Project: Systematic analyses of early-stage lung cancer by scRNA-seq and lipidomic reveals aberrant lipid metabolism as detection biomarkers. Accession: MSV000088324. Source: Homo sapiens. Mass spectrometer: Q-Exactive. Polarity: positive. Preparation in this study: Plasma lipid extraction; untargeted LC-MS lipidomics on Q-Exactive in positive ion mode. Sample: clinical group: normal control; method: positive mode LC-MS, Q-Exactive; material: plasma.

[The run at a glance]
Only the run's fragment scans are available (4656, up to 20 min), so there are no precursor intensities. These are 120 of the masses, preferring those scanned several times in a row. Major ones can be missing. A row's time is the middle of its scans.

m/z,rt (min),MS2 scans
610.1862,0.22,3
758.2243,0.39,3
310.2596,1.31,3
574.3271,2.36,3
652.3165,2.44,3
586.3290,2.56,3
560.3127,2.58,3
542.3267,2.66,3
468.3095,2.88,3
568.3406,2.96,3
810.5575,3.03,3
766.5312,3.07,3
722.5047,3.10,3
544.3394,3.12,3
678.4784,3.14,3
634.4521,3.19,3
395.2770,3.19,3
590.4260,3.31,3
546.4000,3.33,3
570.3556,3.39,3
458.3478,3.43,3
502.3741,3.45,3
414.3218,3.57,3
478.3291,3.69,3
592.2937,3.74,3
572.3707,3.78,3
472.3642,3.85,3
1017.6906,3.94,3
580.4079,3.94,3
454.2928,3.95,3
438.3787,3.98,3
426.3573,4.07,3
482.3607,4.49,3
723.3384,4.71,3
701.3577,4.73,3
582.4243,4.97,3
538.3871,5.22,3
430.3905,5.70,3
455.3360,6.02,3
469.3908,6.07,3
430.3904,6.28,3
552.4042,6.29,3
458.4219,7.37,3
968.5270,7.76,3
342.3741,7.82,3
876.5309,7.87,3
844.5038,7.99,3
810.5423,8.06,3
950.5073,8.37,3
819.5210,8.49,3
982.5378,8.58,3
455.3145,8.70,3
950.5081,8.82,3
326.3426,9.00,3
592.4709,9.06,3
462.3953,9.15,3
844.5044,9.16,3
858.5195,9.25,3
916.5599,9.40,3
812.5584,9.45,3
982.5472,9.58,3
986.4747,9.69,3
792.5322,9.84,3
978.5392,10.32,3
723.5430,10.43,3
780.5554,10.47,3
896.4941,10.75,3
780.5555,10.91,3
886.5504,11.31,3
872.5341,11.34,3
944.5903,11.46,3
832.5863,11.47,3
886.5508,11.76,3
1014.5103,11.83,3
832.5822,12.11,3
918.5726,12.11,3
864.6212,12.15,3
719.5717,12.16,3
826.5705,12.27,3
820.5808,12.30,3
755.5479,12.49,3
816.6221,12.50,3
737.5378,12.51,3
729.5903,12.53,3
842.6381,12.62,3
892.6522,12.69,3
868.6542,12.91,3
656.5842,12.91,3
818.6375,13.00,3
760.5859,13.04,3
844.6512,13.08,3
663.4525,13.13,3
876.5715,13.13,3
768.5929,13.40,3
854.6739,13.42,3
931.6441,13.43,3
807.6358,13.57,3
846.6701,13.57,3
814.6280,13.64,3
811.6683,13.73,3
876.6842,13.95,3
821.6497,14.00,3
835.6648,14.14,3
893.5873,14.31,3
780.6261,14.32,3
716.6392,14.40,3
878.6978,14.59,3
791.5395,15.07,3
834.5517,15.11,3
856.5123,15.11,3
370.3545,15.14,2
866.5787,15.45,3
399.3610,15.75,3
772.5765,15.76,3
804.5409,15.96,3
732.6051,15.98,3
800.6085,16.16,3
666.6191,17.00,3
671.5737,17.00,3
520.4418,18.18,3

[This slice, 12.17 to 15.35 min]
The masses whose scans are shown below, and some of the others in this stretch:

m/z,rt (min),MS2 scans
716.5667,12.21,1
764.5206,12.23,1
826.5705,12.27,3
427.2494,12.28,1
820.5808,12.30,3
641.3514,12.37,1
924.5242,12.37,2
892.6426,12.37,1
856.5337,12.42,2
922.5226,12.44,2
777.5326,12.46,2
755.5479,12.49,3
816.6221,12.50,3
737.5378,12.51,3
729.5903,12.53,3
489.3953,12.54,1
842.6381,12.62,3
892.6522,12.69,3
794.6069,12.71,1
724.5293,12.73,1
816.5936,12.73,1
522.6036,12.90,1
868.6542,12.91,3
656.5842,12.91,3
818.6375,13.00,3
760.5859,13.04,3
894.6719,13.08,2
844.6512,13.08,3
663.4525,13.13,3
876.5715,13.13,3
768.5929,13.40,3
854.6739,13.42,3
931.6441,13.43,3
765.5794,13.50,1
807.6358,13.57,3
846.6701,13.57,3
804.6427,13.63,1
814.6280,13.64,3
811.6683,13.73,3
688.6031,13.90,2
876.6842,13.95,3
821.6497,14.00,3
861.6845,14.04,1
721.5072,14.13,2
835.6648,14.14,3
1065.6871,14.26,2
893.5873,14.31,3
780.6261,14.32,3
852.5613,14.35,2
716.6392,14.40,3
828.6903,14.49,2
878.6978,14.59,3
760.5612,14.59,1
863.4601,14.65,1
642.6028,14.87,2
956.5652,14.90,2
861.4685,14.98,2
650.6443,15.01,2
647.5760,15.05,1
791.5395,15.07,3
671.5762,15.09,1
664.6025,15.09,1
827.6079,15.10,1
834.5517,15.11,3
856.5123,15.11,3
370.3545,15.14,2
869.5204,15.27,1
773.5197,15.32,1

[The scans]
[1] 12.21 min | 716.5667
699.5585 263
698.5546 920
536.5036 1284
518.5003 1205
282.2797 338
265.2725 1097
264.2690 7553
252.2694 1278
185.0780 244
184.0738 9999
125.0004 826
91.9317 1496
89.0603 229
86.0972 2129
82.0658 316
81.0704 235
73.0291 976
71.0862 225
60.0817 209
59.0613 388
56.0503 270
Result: Precursor loses C6H12O6 to 536.5036. Fragments with one fitting formula: 86.0972 C5H12N+, 73.0291 C3H5O2+. Formula candidates: C47H74NO4+, score 0.20. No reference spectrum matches.

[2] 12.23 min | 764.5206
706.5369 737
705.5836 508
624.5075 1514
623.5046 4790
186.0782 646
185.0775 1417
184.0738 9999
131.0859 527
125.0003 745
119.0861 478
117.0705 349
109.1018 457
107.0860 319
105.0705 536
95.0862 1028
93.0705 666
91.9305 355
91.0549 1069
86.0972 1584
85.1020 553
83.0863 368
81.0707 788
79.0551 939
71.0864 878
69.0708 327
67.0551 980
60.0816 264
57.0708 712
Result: Ion formula probably C43H75NO8P+. Class: Glycerophospholipids.
Peak formulas, by exact mass: 57.0708: C4H9+; 67.0551: C5H7+; 71.0864: C5H11+; 79.0551: C6H7+; 81.0707: C6H9+; 85.1020: C6H13+; 86.0972: C5H12N+; 91.0549: C7H7+; 93.0705: C7H9+; 95.0862: C7H11+; 105.0705: C8H9+; 109.1018: C8H13+; 119.0861: C9H11+; 125.0003: C2H6O4P+; 131.0859: C10H11+; 184.0738: C5H15NO4P+

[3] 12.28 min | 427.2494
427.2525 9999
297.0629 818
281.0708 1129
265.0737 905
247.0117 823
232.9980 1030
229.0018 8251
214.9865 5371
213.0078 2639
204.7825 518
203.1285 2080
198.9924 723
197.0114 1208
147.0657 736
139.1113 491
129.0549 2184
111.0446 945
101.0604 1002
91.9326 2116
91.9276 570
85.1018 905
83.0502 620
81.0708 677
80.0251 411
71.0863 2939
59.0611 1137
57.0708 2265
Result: Fragments with one fitting formula: 85.1018 C6H13+, 81.0708 C6H9+, 71.0863 C5H11+, 59.0611 C2H7N2+, 57.0708 C4H9+. No formula scored well. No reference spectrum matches.

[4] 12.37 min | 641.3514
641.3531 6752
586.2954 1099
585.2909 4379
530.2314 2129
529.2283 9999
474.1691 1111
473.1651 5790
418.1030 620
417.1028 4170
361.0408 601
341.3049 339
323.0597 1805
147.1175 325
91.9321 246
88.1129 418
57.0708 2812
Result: Precursor loses C4H8 to 585.2909. Fragments with one fitting formula: 57.0708 C4H9+. No formula scored well. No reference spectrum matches.

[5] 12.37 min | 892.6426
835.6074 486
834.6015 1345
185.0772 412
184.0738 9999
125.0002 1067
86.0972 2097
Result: Ion formula probably C51H91NO9P+.
Peak formulas, by exact mass: 86.0972: C5H12N+; 125.0002: C2H6O4P+; 184.0738: C5H15NO4P+; 834.6015: C48H85NO8P+

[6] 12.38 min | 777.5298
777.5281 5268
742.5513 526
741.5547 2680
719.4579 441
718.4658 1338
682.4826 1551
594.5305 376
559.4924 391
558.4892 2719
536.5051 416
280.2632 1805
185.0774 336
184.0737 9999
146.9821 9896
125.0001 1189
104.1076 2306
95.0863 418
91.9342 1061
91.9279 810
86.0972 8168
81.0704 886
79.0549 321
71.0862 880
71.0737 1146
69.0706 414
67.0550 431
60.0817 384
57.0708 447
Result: Precursor loses HCl to 741.5547. Fragments with one fitting formula: 104.1076 C5H14NO+, 86.0972 C5H12N+, 81.0704 C6H9+, 71.0862 C5H11+. Often a marker: 104.1076 (choline); isomers are possible. No formula scored well. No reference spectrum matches.

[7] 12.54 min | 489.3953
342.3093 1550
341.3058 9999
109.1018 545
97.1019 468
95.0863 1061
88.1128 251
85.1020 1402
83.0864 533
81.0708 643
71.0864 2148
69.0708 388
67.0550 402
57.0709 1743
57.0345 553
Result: Ion formula probably C27H54NO6+. The selected precursor is its M+1 isotope peak.

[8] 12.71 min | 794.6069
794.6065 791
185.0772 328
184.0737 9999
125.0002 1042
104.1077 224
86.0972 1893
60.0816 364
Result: ether phosphatidylcholine; PC O-38:5; C46H84NO7P; [M+H]+.
Peak formulas, by exact mass: 86.0972: C5H12N+; 125.0002: C2H6O4P+; 184.0737: C5H15NO4P+; 794.6065: C46H85NO7P+ (precursor)

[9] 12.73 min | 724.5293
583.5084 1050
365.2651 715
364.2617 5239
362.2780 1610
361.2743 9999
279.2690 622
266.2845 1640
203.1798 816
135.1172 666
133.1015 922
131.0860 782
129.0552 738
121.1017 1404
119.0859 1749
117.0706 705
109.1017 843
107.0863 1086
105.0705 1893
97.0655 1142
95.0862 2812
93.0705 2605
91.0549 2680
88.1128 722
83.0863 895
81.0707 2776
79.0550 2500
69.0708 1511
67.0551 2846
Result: A weak lead: PE O-36:5, C41H74NO7P, [M+H]+.
Peak formulas, by exact mass: 67.0551: C5H7+; 69.0708: C5H9+; 79.0550: C6H7+; 81.0707: C6H9+; 83.0863: C6H11+; 88.1128: C5H14N+; 91.0549: C7H7+; 93.0705: C7H9+; 95.0862: C7H11+; 97.0655: C6H9O+; 105.0705: C8H9+; 107.0863: C8H11+; 109.1017: C8H13+; 117.0706: C9H9+; 119.0859: C9H11+; 121.1017: C9H13+; 129.0552: C6H9O3+; 131.0860: C10H11+; 133.1015: C10H13+; 135.1172: C10H15+; 203.1798: C15H23+; 266.2845: C18H36N+; 279.2690: C19H35O+; 361.2743: C23H37O3+; 364.2617: C18H39NO4P+; 583.5084: C39H67O3+

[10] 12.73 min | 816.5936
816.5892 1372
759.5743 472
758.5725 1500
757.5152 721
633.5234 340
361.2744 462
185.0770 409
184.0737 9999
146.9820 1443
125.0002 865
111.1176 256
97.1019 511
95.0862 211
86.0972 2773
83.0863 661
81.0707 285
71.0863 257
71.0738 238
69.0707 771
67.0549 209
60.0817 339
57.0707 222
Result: Comes out with scan 8, and together they fit one molecule, C46H84NO7P, as [M+H]+ there and [M+Na]+ here. So this ion is probably C46H84NNaO7P+.
Peak formulas, by exact mass: 69.0707: C5H9+; 83.0863: C6H11+; 86.0972: C5H12N+; 97.1019: C7H13+; 146.9820: C2H5NaO4P+; 757.5152: C43H75NaO7P+; 816.5892: C46H84NNaO7P+ (precursor)

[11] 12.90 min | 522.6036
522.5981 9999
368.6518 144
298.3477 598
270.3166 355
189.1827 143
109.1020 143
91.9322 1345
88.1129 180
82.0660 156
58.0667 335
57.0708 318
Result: Fragments with one fitting formula: 109.1020 C8H13+, 88.1129 C5H14N+, 82.0660 C5H8N+, 58.0667 C3H8N+, 57.0708 C4H9+. No formula scored well. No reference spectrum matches.

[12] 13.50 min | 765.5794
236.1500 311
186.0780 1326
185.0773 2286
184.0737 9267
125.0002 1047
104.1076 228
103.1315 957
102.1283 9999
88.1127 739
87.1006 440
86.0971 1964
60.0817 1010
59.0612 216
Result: Fragments with one fitting formula: 102.1283 C6H16N+, 88.1127 C5H14N+, 86.0971 C5H12N+, 60.0817 C3H10N+. No formula scored well. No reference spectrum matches.

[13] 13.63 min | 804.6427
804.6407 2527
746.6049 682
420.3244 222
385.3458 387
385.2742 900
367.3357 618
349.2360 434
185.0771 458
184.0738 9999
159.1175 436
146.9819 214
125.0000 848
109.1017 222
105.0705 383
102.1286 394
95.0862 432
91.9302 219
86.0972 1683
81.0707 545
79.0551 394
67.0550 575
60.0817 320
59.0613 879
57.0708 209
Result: Probably PC 37:0, C45H90NO8P, as [M+H]+.
Peak formulas, by exact mass: 67.0550: C5H7+; 81.0707: C6H9+; 86.0972: C5H12N+; 95.0862: C7H11+; 125.0000: C2H6O4P+; 159.1175: C12H15+; 184.0738: C5H15NO4P+; 367.3357: C27H43+; 746.6049: C42H85NO7P+

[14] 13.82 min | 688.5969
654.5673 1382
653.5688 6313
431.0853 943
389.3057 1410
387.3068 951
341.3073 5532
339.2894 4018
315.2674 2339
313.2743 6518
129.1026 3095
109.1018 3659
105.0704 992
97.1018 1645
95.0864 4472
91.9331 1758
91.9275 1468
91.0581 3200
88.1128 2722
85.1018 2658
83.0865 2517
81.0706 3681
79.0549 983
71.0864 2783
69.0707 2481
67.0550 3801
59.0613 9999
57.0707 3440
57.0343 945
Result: Fragments with one fitting formula: 109.1018 C8H13+, 105.0704 C8H9+, 97.1018 C7H13+, 95.0864 C7H11+, 88.1128 C5H14N+, 85.1018 C6H13+, 83.0865 C6H11+, 81.0706 C6H9+, 79.0549 C6H7+, 71.0864 C5H11+, 69.0707 C5H9+, 67.0550 C5H7+, 59.0613 C2H7N2+, 57.0707 C4H9+, 57.0343 C3H5O+. No formula scored well. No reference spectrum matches.

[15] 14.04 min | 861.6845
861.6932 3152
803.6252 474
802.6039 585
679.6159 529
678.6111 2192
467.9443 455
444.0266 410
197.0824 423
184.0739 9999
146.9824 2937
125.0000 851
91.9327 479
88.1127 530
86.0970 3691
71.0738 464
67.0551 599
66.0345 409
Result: A weak lead: SM 46:6;O2, C51H93N2O6P, [M+H]+.
Peak formulas, by exact mass: 66.0345: C4H4N+; 67.0551: C5H7+; 86.0970: C5H12N+; 88.1127: C5H14N+; 184.0739: C5H15NO4P+; 861.6932: C51H94N2O6P+ (precursor)

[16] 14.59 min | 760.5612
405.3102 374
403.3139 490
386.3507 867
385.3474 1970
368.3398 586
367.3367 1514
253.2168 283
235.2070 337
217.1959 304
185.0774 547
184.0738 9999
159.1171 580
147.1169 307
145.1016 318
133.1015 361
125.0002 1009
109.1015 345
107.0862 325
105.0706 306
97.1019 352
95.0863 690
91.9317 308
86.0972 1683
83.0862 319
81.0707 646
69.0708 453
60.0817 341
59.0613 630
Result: Ion formula probably C40H79N3O8P+.
Peak formulas, by exact mass: 59.0613: C2H7N2+; 69.0708: C5H9+; 81.0707: C6H9+; 86.0972: C5H12N+; 95.0863: C7H11+; 159.1171: C12H15+

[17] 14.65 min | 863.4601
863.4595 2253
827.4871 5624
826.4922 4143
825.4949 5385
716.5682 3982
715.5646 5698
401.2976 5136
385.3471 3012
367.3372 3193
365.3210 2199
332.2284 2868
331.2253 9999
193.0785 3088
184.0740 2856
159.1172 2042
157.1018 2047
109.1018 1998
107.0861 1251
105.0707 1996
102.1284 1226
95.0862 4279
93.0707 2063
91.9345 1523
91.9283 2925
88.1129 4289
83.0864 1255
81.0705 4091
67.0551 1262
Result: Precursor loses HCl to 827.4871. Fragments with one fitting formula: 157.1018 C12H13+, 109.1018 C8H13+, 107.0861 C8H11+, 105.0707 C8H9+, 102.1284 C6H16N+, 95.0862 C7H11+, 93.0707 C7H9+, 88.1129 C5H14N+, 83.0864 C6H11+, 81.0705 C6H9+, 67.0551 C5H7+. No formula scored well. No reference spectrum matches.

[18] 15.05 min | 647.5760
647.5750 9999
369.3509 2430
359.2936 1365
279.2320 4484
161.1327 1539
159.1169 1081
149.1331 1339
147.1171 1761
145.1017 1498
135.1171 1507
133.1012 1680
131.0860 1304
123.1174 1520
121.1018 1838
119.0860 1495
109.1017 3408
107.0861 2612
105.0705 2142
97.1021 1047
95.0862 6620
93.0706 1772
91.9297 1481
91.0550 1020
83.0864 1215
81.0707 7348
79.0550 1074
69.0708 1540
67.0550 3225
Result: A weak lead: CE 18:3, C45H74O2, [M+H]+.
Peak formulas, by exact mass: 67.0550: C5H7+; 69.0708: C5H9+; 79.0550: C6H7+; 81.0707: C6H9+; 83.0864: C6H11+; 91.0550: C7H7+; 93.0706: C7H9+; 95.0862: C7H11+; 97.1021: C7H13+; 105.0705: C8H9+; 107.0861: C8H11+; 109.1017: C8H13+; 119.0860: C9H11+; 121.1018: C9H13+; 123.1174: C9H15+; 131.0860: C10H11+; 133.1012: C10H13+; 135.1171: C10H15+; 145.1017: C11H13+; 147.1171: C11H15+; 149.1331: C11H17+; 159.1169: C12H15+; 161.1327: C12H17+; 279.2320: C18H31O2+; 359.2936: C24H39O2+; 369.3509: C27H45+; 647.5750: C45H75O2+ (precursor)

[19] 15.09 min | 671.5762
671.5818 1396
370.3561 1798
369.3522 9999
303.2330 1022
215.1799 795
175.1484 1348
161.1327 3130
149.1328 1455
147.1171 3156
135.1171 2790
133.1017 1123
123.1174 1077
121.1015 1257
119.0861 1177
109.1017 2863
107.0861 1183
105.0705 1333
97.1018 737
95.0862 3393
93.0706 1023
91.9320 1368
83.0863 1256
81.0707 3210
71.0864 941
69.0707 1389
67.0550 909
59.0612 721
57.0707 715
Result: Ion formula probably C42H80KO3+. This ion alone may not settle the call.
Peak formulas, by exact mass: 57.0707: C4H9+; 67.0550: C5H7+; 69.0707: C5H9+; 71.0864: C5H11+; 81.0707: C6H9+; 83.0863: C6H11+; 93.0706: C7H9+; 95.0862: C7H11+; 97.1018: C7H13+; 105.0705: C8H9+; 107.0861: C8H11+; 109.1017: C8H13+; 119.0861: C9H11+; 121.1015: C9H13+; 123.1174: C9H15+; 133.1017: C10H13+; 135.1171: C10H15+; 147.1171: C11H15+; 149.1328: C11H17+; 161.1327: C12H17+; 175.1484: C13H19+; 215.1799: C16H23+; 369.3522: C27H45+; 671.5818: C42H80KO3+ (precursor)

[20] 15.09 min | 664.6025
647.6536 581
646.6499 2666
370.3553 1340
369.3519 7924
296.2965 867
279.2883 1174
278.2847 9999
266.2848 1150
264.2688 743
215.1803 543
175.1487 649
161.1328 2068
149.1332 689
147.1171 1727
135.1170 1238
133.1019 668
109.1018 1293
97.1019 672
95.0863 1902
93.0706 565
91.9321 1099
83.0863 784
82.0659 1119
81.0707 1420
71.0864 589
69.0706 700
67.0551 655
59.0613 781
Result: Appears at about the same time as scan 18, and the two masses fit one molecule, C45H74O2, as [M+H]+ there and [M+NH4]+ here. The ion is then C45H78NO2+.
Peak formulas, by exact mass: 67.0551: C5H7+; 69.0706: C5H9+; 71.0864: C5H11+; 81.0707: C6H9+; 83.0863: C6H11+; 93.0706: C7H9+; 95.0863: C7H11+; 97.1019: C7H13+; 109.1018: C8H13+; 133.1019: C10H13+; 135.1170: C10H15+; 147.1171: C11H15+; 149.1332: C11H17+; 161.1328: C12H17+; 175.1487: C13H19+; 215.1803: C16H23+; 264.2688: C18H34N+; 266.2848: C18H36N+; 278.2847: C19H36N+; 296.2965: C19H38NO+; 369.3519: C27H45+

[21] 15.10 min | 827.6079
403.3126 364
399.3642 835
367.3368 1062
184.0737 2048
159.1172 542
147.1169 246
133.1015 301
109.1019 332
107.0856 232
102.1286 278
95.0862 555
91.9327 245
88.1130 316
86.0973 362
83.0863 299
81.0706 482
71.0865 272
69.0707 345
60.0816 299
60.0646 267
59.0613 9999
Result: Fragments with one fitting formula: 95.0862 C7H11+, 59.0613 C2H7N2+. No formula scored well. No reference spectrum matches.

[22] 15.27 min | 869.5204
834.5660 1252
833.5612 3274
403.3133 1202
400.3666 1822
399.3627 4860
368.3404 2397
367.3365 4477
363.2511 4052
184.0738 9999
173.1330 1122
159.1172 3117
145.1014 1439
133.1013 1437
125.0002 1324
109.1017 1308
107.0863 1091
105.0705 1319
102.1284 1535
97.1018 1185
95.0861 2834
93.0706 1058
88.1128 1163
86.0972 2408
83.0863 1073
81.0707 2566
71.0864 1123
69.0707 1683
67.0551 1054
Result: Fragments with one fitting formula: 109.1017 C8H13+, 107.0863 C8H11+, 105.0705 C8H9+, 102.1284 C6H16N+, 97.1018 C7H13+, 95.0861 C7H11+, 93.0706 C7H9+, 88.1128 C5H14N+, 86.0972 C5H12N+, 83.0863 C6H11+, 81.0707 C6H9+, 71.0864 C5H11+, 69.0707 C5H9+, 67.0551 C5H7+. No formula scored well. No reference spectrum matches.

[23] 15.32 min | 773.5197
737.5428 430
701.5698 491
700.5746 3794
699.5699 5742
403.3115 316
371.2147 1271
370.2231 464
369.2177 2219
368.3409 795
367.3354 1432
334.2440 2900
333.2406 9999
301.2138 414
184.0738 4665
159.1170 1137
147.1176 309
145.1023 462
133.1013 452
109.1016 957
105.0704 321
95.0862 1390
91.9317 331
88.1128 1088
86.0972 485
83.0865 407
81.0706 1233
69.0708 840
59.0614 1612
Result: Fragments with one fitting formula: 109.1016 C8H13+, 95.0862 C7H11+, 88.1128 C5H14N+, 81.0706 C6H9+, 69.0708 C5H9+, 59.0614 C2H7N2+. No formula scored well. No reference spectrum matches.

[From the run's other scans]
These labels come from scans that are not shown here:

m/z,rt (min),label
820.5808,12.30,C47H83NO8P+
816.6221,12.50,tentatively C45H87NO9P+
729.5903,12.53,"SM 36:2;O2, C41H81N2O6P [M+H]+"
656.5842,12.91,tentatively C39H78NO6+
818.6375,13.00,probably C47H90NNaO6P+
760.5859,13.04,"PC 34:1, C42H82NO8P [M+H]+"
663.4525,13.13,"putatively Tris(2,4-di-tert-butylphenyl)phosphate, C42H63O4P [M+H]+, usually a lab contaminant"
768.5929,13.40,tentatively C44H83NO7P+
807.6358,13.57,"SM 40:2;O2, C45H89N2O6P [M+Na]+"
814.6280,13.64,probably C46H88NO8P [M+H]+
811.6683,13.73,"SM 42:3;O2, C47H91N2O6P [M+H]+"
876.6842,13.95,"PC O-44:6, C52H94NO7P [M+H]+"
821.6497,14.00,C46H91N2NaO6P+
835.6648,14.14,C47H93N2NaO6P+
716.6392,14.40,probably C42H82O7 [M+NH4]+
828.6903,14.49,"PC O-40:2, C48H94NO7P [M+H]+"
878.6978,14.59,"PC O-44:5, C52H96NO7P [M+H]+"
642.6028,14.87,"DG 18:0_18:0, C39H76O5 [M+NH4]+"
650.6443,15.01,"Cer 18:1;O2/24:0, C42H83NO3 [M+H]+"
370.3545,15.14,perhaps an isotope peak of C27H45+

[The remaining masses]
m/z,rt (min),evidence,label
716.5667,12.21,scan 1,unassigned
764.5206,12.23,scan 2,tentatively C43H75NO8P+
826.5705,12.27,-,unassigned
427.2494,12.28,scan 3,unassigned
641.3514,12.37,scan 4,unassigned
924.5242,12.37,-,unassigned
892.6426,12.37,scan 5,tentatively C51H91NO9P+
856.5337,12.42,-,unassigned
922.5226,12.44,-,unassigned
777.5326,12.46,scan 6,unassigned
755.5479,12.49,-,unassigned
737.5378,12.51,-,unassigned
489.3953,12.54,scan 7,perhaps an isotope peak of C27H54NO6+
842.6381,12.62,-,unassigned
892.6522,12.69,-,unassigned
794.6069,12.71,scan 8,"PC O-38:5, C46H84NO7P [M+H]+"
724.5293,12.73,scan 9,"tentatively PE O-36:5, C41H74NO7P [M+H]+"
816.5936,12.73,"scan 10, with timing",probably [M+Na]+ of the molecule that gives 794.6069 (PC O-38:5)
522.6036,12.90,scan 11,unassigned
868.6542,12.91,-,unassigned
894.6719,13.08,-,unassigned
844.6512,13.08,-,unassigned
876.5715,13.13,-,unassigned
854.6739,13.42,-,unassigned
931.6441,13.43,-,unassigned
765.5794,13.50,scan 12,unassigned
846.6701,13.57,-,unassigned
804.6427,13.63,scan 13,"likely PC 37:0, C45H90NO8P [M+H]+"
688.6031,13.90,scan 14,unassigned
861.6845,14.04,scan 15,"tentatively SM 46:6;O2, C51H93N2O6P [M+H]+"
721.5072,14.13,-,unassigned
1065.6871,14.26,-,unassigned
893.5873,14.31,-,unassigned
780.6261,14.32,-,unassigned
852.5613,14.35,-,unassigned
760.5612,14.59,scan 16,tentatively C40H79N3O8P+
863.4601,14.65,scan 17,unassigned
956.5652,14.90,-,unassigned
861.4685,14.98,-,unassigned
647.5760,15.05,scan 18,"tentatively CE 18:3, C45H74O2 [M+H]+"
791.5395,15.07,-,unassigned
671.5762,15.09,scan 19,tentatively C42H80KO3+
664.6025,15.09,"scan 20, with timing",probably [M+NH4]+ of the molecule that gives 647.5760 (tentatively CE 18:3)
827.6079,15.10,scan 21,unassigned
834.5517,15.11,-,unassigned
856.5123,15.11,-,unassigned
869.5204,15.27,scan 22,unassigned
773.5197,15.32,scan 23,unassigned

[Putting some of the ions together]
- At 12.71 min, 2 masses probably come from one molecule, PC O-38:5 (C46H84NO7P): 794.6069 [M+H]+ and 816.5936 [M+Na]+.
- At 15.05 min, 2 masses probably come from one molecule, tentatively CE 18:3 (C45H74O2): 647.5760 [M+H]+ and 664.6025 [M+NH4]+.